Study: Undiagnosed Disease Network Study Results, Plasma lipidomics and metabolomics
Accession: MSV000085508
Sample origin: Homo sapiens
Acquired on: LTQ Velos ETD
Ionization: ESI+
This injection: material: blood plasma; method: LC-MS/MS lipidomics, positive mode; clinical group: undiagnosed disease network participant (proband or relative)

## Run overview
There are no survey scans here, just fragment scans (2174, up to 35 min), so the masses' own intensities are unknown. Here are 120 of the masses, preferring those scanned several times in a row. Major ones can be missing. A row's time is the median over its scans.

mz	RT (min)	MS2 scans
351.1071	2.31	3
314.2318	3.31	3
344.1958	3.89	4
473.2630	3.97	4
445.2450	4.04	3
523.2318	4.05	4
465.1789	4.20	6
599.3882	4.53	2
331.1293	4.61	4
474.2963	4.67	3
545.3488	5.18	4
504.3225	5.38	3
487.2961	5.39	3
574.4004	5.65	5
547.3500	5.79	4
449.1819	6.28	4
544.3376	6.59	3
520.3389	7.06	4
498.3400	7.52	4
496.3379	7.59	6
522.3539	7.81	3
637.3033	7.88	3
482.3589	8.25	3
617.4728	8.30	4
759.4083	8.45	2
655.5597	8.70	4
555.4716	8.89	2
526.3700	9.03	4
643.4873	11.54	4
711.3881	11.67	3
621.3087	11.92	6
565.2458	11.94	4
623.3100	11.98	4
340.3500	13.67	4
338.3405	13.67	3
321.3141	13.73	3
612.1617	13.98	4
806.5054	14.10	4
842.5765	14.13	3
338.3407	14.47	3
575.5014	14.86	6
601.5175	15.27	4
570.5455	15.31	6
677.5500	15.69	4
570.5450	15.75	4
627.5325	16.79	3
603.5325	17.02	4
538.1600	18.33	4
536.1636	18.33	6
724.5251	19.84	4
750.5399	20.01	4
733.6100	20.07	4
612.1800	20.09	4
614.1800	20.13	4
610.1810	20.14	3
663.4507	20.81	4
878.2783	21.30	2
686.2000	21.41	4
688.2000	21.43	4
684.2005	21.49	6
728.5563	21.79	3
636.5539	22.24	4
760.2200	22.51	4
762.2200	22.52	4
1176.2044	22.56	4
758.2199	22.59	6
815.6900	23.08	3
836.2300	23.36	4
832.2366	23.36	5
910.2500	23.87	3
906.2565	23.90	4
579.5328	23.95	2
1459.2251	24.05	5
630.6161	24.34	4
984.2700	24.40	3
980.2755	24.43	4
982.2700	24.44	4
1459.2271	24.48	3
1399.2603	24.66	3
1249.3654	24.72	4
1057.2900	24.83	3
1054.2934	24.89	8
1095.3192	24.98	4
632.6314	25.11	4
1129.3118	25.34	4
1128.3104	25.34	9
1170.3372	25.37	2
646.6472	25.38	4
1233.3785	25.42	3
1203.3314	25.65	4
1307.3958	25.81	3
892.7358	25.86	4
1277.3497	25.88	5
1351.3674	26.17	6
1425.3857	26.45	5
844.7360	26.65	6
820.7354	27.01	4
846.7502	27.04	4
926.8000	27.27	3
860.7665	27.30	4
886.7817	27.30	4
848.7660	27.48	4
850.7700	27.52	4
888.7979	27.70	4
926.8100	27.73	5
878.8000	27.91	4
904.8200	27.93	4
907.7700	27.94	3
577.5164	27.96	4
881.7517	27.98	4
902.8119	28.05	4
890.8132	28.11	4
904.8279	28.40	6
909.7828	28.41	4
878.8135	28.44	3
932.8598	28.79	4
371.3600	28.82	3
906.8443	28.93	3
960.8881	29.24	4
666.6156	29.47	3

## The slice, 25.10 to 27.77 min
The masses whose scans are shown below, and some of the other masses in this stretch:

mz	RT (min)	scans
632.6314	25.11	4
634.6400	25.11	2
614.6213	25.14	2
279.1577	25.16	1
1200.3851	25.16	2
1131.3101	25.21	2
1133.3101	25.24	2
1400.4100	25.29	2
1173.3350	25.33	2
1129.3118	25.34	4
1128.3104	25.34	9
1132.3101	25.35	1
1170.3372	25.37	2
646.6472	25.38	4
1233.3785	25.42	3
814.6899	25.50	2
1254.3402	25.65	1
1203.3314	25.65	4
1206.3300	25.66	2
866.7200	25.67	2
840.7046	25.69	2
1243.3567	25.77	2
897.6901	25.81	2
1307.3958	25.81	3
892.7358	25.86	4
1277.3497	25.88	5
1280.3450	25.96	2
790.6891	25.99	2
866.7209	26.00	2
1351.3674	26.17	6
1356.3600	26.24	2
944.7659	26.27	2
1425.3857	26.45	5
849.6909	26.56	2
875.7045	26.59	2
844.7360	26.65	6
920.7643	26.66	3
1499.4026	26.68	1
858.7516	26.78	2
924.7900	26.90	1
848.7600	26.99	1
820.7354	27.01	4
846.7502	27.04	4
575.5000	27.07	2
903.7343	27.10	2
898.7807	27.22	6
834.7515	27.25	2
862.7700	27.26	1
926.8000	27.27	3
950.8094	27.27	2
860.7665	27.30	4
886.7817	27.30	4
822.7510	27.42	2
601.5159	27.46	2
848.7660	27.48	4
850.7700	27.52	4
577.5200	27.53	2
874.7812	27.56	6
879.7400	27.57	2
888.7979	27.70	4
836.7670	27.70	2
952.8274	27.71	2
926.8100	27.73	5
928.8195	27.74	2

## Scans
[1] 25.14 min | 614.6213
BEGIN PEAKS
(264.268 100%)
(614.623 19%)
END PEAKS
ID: A weak lead: Cer 42:1;O2, C42H83NO3, [M+H-2H2O]+. (p = 0.59).
Peak assignments: 264.268: C18H34N+ | 614.623: precursor

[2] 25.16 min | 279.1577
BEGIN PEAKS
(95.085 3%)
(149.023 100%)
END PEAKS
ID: Tentatively Dibutyl phthalate, CCCCOC(=O)c1ccccc1C(=O)OCCCC or a related isomer (C16H22O4, [M+H]+). (p = 0.52). Likely class: Benzene and substituted derivatives.
Peak assignments: 149.023: C8H5O3+ (loss of C8H18O)

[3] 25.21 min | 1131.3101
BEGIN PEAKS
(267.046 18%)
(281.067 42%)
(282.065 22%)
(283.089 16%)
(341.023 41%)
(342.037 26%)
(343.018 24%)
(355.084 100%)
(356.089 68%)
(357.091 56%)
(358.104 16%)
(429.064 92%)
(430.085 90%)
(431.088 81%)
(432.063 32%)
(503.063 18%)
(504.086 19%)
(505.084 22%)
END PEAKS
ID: Likely siloxane background ion. A better scan would help confirm this. (p = 0.93)

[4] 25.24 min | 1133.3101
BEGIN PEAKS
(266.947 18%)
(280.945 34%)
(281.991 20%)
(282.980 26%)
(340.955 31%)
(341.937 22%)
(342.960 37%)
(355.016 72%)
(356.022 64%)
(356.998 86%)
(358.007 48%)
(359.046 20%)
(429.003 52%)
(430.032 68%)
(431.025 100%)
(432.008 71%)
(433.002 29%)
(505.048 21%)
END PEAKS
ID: Likely siloxane background ion. A better scan would help confirm this. (p = 0.93)

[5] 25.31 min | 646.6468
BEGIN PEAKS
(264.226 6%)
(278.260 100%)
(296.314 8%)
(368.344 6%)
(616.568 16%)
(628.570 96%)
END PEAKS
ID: Composition C43H84NO2+; not identified further. A better scan would help confirm this. Much of the strong signal is not assigned to this ion.

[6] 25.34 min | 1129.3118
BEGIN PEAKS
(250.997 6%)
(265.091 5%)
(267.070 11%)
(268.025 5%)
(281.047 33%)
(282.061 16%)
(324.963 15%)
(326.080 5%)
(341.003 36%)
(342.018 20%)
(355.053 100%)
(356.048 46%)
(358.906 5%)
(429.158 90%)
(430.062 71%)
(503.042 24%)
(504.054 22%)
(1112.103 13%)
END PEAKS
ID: Likely siloxane background ion. A better scan would help confirm this. (p = 0.93)

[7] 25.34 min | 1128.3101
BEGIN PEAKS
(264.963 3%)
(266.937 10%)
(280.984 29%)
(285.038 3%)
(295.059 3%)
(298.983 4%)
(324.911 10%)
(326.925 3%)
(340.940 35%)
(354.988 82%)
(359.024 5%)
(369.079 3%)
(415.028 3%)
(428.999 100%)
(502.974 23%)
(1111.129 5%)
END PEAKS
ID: Likely siloxane background ion. A better scan would help confirm this. (p = 0.93)

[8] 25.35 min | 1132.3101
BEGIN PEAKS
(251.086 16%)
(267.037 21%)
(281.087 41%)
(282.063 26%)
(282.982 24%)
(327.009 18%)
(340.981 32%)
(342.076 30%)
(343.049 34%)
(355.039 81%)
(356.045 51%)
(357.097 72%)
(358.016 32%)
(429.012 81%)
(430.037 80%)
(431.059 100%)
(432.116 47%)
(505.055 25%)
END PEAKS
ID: Likely siloxane background ion. A better scan would help confirm this. (p = 0.93)

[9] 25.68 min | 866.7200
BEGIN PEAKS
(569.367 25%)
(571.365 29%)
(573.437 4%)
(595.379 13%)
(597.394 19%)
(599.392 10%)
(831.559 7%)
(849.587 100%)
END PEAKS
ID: Best ion formula, uncertain: C55H96NO6+. Much of the strong signal is not assigned to this ion.

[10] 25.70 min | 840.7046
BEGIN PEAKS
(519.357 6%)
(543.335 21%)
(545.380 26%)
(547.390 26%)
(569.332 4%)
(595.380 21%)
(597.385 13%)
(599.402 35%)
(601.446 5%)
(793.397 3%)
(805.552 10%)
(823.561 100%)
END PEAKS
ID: Best ion formula, uncertain: C53H94NO6+. Much of the strong signal is not assigned to this ion.

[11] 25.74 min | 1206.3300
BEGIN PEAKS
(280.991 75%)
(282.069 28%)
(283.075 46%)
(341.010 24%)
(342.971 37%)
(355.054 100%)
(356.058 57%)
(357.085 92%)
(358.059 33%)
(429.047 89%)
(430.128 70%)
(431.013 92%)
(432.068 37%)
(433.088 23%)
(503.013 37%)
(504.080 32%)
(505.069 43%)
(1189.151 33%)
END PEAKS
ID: Likely siloxane background ion. A better scan would help confirm this. (p = 0.93)

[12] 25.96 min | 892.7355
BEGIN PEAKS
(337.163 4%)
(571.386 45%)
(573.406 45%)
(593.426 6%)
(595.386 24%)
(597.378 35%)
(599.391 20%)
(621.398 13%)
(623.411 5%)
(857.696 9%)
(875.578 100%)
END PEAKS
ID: Best ion formula, uncertain: C57H98NO6+. Much of the strong signal is not assigned to this ion.

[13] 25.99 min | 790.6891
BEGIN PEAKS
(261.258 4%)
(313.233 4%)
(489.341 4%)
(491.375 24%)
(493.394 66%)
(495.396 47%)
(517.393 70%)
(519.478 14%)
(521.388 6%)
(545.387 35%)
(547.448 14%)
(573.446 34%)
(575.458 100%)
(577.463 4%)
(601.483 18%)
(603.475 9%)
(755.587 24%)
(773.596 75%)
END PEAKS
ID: Composition C49H92NO6+; not identified further. A better scan would help confirm this. Much of the strong signal is not assigned to this ion.

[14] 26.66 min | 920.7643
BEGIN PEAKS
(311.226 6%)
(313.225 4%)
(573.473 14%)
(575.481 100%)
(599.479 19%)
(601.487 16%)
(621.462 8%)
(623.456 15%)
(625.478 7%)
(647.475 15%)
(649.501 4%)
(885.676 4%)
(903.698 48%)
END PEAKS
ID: Best ion formula, uncertain: C59H102NO6+.
Peak assignments: 573.473: C36H63NO4+• | 575.481: C40H63O2+ | 601.487: C41H63NO2+• | 623.456: C39H61NO5+•

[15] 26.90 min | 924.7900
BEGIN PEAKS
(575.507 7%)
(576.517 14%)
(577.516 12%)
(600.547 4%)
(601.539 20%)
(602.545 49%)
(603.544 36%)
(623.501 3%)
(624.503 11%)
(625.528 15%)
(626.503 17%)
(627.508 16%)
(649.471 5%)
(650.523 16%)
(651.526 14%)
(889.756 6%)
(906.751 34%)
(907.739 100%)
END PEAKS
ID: Best ion formula, uncertain: C59H104NO6+. The selected precursor is its M+2 isotope peak. (p = 0.81)

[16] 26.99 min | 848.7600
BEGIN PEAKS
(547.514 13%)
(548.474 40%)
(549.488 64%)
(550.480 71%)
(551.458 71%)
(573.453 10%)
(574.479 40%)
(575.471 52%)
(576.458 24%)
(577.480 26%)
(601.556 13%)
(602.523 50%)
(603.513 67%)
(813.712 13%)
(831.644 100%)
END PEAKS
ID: Best ion formula, uncertain: C53H100NO6+. The selected precursor is its M+2 isotope peak.

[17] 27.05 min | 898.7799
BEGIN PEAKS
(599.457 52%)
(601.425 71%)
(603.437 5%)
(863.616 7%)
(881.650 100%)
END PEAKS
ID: Composition C57H104NO6+; not identified further. A better scan would help confirm this. Much of the strong signal is not assigned to this ion.

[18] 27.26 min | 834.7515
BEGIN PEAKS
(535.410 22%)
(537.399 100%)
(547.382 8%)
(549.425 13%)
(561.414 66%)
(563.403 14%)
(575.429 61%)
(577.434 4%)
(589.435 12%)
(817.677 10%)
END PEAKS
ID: Composition C52H100NO6+; not identified further. A better scan would help confirm this. Much of the strong signal is not assigned to this ion.

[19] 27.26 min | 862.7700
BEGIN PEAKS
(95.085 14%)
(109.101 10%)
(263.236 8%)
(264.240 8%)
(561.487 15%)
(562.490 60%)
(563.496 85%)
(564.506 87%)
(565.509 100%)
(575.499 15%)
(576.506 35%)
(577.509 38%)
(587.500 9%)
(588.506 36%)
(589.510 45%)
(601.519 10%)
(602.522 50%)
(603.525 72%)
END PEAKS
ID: Best ion formula, uncertain: C54H102NO6+. The selected precursor is its M+2 isotope peak.

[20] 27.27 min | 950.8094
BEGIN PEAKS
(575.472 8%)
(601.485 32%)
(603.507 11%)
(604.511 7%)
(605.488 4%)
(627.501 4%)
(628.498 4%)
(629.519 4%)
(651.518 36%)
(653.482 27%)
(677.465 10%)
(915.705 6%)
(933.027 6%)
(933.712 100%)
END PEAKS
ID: Best ion formula, uncertain: C61H106NO6+. The selected precursor is its M+2 isotope peak.

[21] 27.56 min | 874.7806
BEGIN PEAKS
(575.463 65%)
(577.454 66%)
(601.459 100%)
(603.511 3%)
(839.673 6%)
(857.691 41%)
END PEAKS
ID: Best ion formula, uncertain: C55H104NO6+. A better scan would help confirm this. Much of the strong signal is not assigned to this ion.

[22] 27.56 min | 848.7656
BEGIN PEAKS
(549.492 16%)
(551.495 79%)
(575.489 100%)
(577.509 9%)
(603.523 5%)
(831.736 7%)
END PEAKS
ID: Best ion formula, uncertain: C53H102NO6+. A better scan would help confirm this. (p = 0.71).
Peak assignments: 575.489: C36H65NO4+•

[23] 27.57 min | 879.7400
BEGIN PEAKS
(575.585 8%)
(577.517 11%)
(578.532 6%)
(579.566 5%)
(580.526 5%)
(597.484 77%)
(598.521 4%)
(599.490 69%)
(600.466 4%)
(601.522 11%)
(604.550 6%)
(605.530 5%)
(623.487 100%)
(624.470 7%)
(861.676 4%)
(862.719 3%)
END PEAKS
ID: Composition C55H100NaO6+; not identified further. A better scan would help confirm this.

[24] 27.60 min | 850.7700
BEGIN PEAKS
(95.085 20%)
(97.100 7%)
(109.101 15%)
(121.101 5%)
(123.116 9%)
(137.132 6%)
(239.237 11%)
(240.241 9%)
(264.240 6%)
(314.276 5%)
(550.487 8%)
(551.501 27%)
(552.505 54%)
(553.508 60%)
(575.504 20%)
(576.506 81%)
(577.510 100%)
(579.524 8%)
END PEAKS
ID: Best ion formula, uncertain: C53H102NO6+. The selected precursor is its M+2 isotope peak.

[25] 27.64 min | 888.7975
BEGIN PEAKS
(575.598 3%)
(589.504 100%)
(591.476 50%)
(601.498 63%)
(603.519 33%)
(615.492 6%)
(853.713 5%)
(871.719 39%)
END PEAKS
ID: Best ion formula, uncertain: C56H106NO6+. A better scan would help confirm this. Much of the strong signal is not assigned to this ion.

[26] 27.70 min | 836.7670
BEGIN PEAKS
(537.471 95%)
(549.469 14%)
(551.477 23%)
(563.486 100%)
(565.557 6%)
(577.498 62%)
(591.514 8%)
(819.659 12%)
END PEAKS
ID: Composition C52H102NO6+; not identified further. A better scan would help confirm this.

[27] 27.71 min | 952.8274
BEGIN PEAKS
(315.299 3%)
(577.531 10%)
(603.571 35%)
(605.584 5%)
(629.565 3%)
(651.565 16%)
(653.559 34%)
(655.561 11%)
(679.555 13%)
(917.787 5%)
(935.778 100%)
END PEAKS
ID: Composition C61H110NO6+; not identified further.

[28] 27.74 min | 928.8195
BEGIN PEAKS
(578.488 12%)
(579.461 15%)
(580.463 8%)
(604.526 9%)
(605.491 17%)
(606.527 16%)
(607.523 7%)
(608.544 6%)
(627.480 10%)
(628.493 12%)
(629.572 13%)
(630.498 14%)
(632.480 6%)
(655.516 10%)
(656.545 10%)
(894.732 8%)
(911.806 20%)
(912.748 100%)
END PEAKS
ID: Best ion formula, uncertain: C59H108NO6+. The selected precursor is its M+2 isotope peak.

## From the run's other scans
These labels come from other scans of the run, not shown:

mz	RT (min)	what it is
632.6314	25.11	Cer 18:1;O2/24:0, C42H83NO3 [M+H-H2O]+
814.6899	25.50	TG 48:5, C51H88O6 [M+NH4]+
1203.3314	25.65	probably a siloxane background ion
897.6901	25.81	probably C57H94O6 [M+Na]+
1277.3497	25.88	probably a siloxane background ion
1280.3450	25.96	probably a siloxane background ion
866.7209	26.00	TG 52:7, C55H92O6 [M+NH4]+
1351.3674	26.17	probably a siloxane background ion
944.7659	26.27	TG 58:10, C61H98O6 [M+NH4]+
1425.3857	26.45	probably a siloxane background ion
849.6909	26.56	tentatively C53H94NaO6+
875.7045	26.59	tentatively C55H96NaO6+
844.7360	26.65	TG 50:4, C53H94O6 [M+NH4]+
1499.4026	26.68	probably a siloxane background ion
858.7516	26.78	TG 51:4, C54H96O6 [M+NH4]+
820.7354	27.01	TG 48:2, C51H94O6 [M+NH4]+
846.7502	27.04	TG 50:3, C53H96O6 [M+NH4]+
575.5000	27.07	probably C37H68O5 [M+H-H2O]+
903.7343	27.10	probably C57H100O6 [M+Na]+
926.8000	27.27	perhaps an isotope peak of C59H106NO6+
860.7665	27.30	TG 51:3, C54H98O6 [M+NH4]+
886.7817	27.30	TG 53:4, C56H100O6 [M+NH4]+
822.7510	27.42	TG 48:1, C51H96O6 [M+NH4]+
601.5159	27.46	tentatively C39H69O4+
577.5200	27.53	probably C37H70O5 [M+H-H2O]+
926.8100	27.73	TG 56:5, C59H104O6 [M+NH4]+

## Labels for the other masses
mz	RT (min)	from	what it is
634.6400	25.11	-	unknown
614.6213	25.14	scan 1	tentatively Cer 42:1;O2, C42H83NO3 [M+H-2H2O]+
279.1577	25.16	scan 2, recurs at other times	tentatively Dibutyl phthalate or an isomer, C16H22O4 [M+H]+, usually a lab contaminant (perhaps background, or a peak's tail)
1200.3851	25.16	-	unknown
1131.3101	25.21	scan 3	probably a siloxane background ion
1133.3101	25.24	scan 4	probably a siloxane background ion
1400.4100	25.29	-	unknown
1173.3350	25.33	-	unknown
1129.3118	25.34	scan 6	probably a siloxane background ion
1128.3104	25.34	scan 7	probably a siloxane background ion
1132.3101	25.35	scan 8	probably a siloxane background ion
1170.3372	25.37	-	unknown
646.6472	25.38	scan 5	probably C43H84NO2+ (the spectrum may be mixed)
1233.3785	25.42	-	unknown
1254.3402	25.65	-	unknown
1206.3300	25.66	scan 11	probably a siloxane background ion
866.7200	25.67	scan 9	tentatively C55H96NO6+ (the spectrum may be mixed)
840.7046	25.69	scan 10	tentatively C53H94NO6+ (the spectrum may be mixed)
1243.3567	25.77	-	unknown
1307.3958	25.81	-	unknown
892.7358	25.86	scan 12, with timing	probably [M+NH4]+ of the molecule that gives 897.6901 (C57H94O6)
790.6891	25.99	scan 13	probably C49H92NO6+ (the spectrum may be mixed)
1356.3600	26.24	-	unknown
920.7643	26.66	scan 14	tentatively C59H102NO6+
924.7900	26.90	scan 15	perhaps an isotope peak of C59H104NO6+
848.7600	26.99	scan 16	perhaps an isotope peak of C53H100NO6+
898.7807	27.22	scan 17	probably C57H104NO6+ (the spectrum may be mixed)
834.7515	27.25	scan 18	probably C52H100NO6+ (the spectrum may be mixed)
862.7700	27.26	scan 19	perhaps an isotope peak of C54H102NO6+
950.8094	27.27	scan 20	perhaps an isotope peak of C61H106NO6+
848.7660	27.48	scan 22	tentatively C53H102NO6+
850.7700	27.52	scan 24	perhaps an isotope peak of C53H102NO6+
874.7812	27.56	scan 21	tentatively C55H104NO6+ (the spectrum may be mixed)
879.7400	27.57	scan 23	probably C55H100NaO6+
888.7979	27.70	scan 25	tentatively C56H106NO6+ (the spectrum may be mixed)
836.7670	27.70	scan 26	probably C52H102NO6+
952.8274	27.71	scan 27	probably C61H110NO6+
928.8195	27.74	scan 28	perhaps an isotope peak of C59H108NO6+

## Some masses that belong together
- At 25.81 min, 2 masses probably come from one molecule, C57H94O6: 897.6901 [M+Na]+ and 892.7358 [M+NH4]+.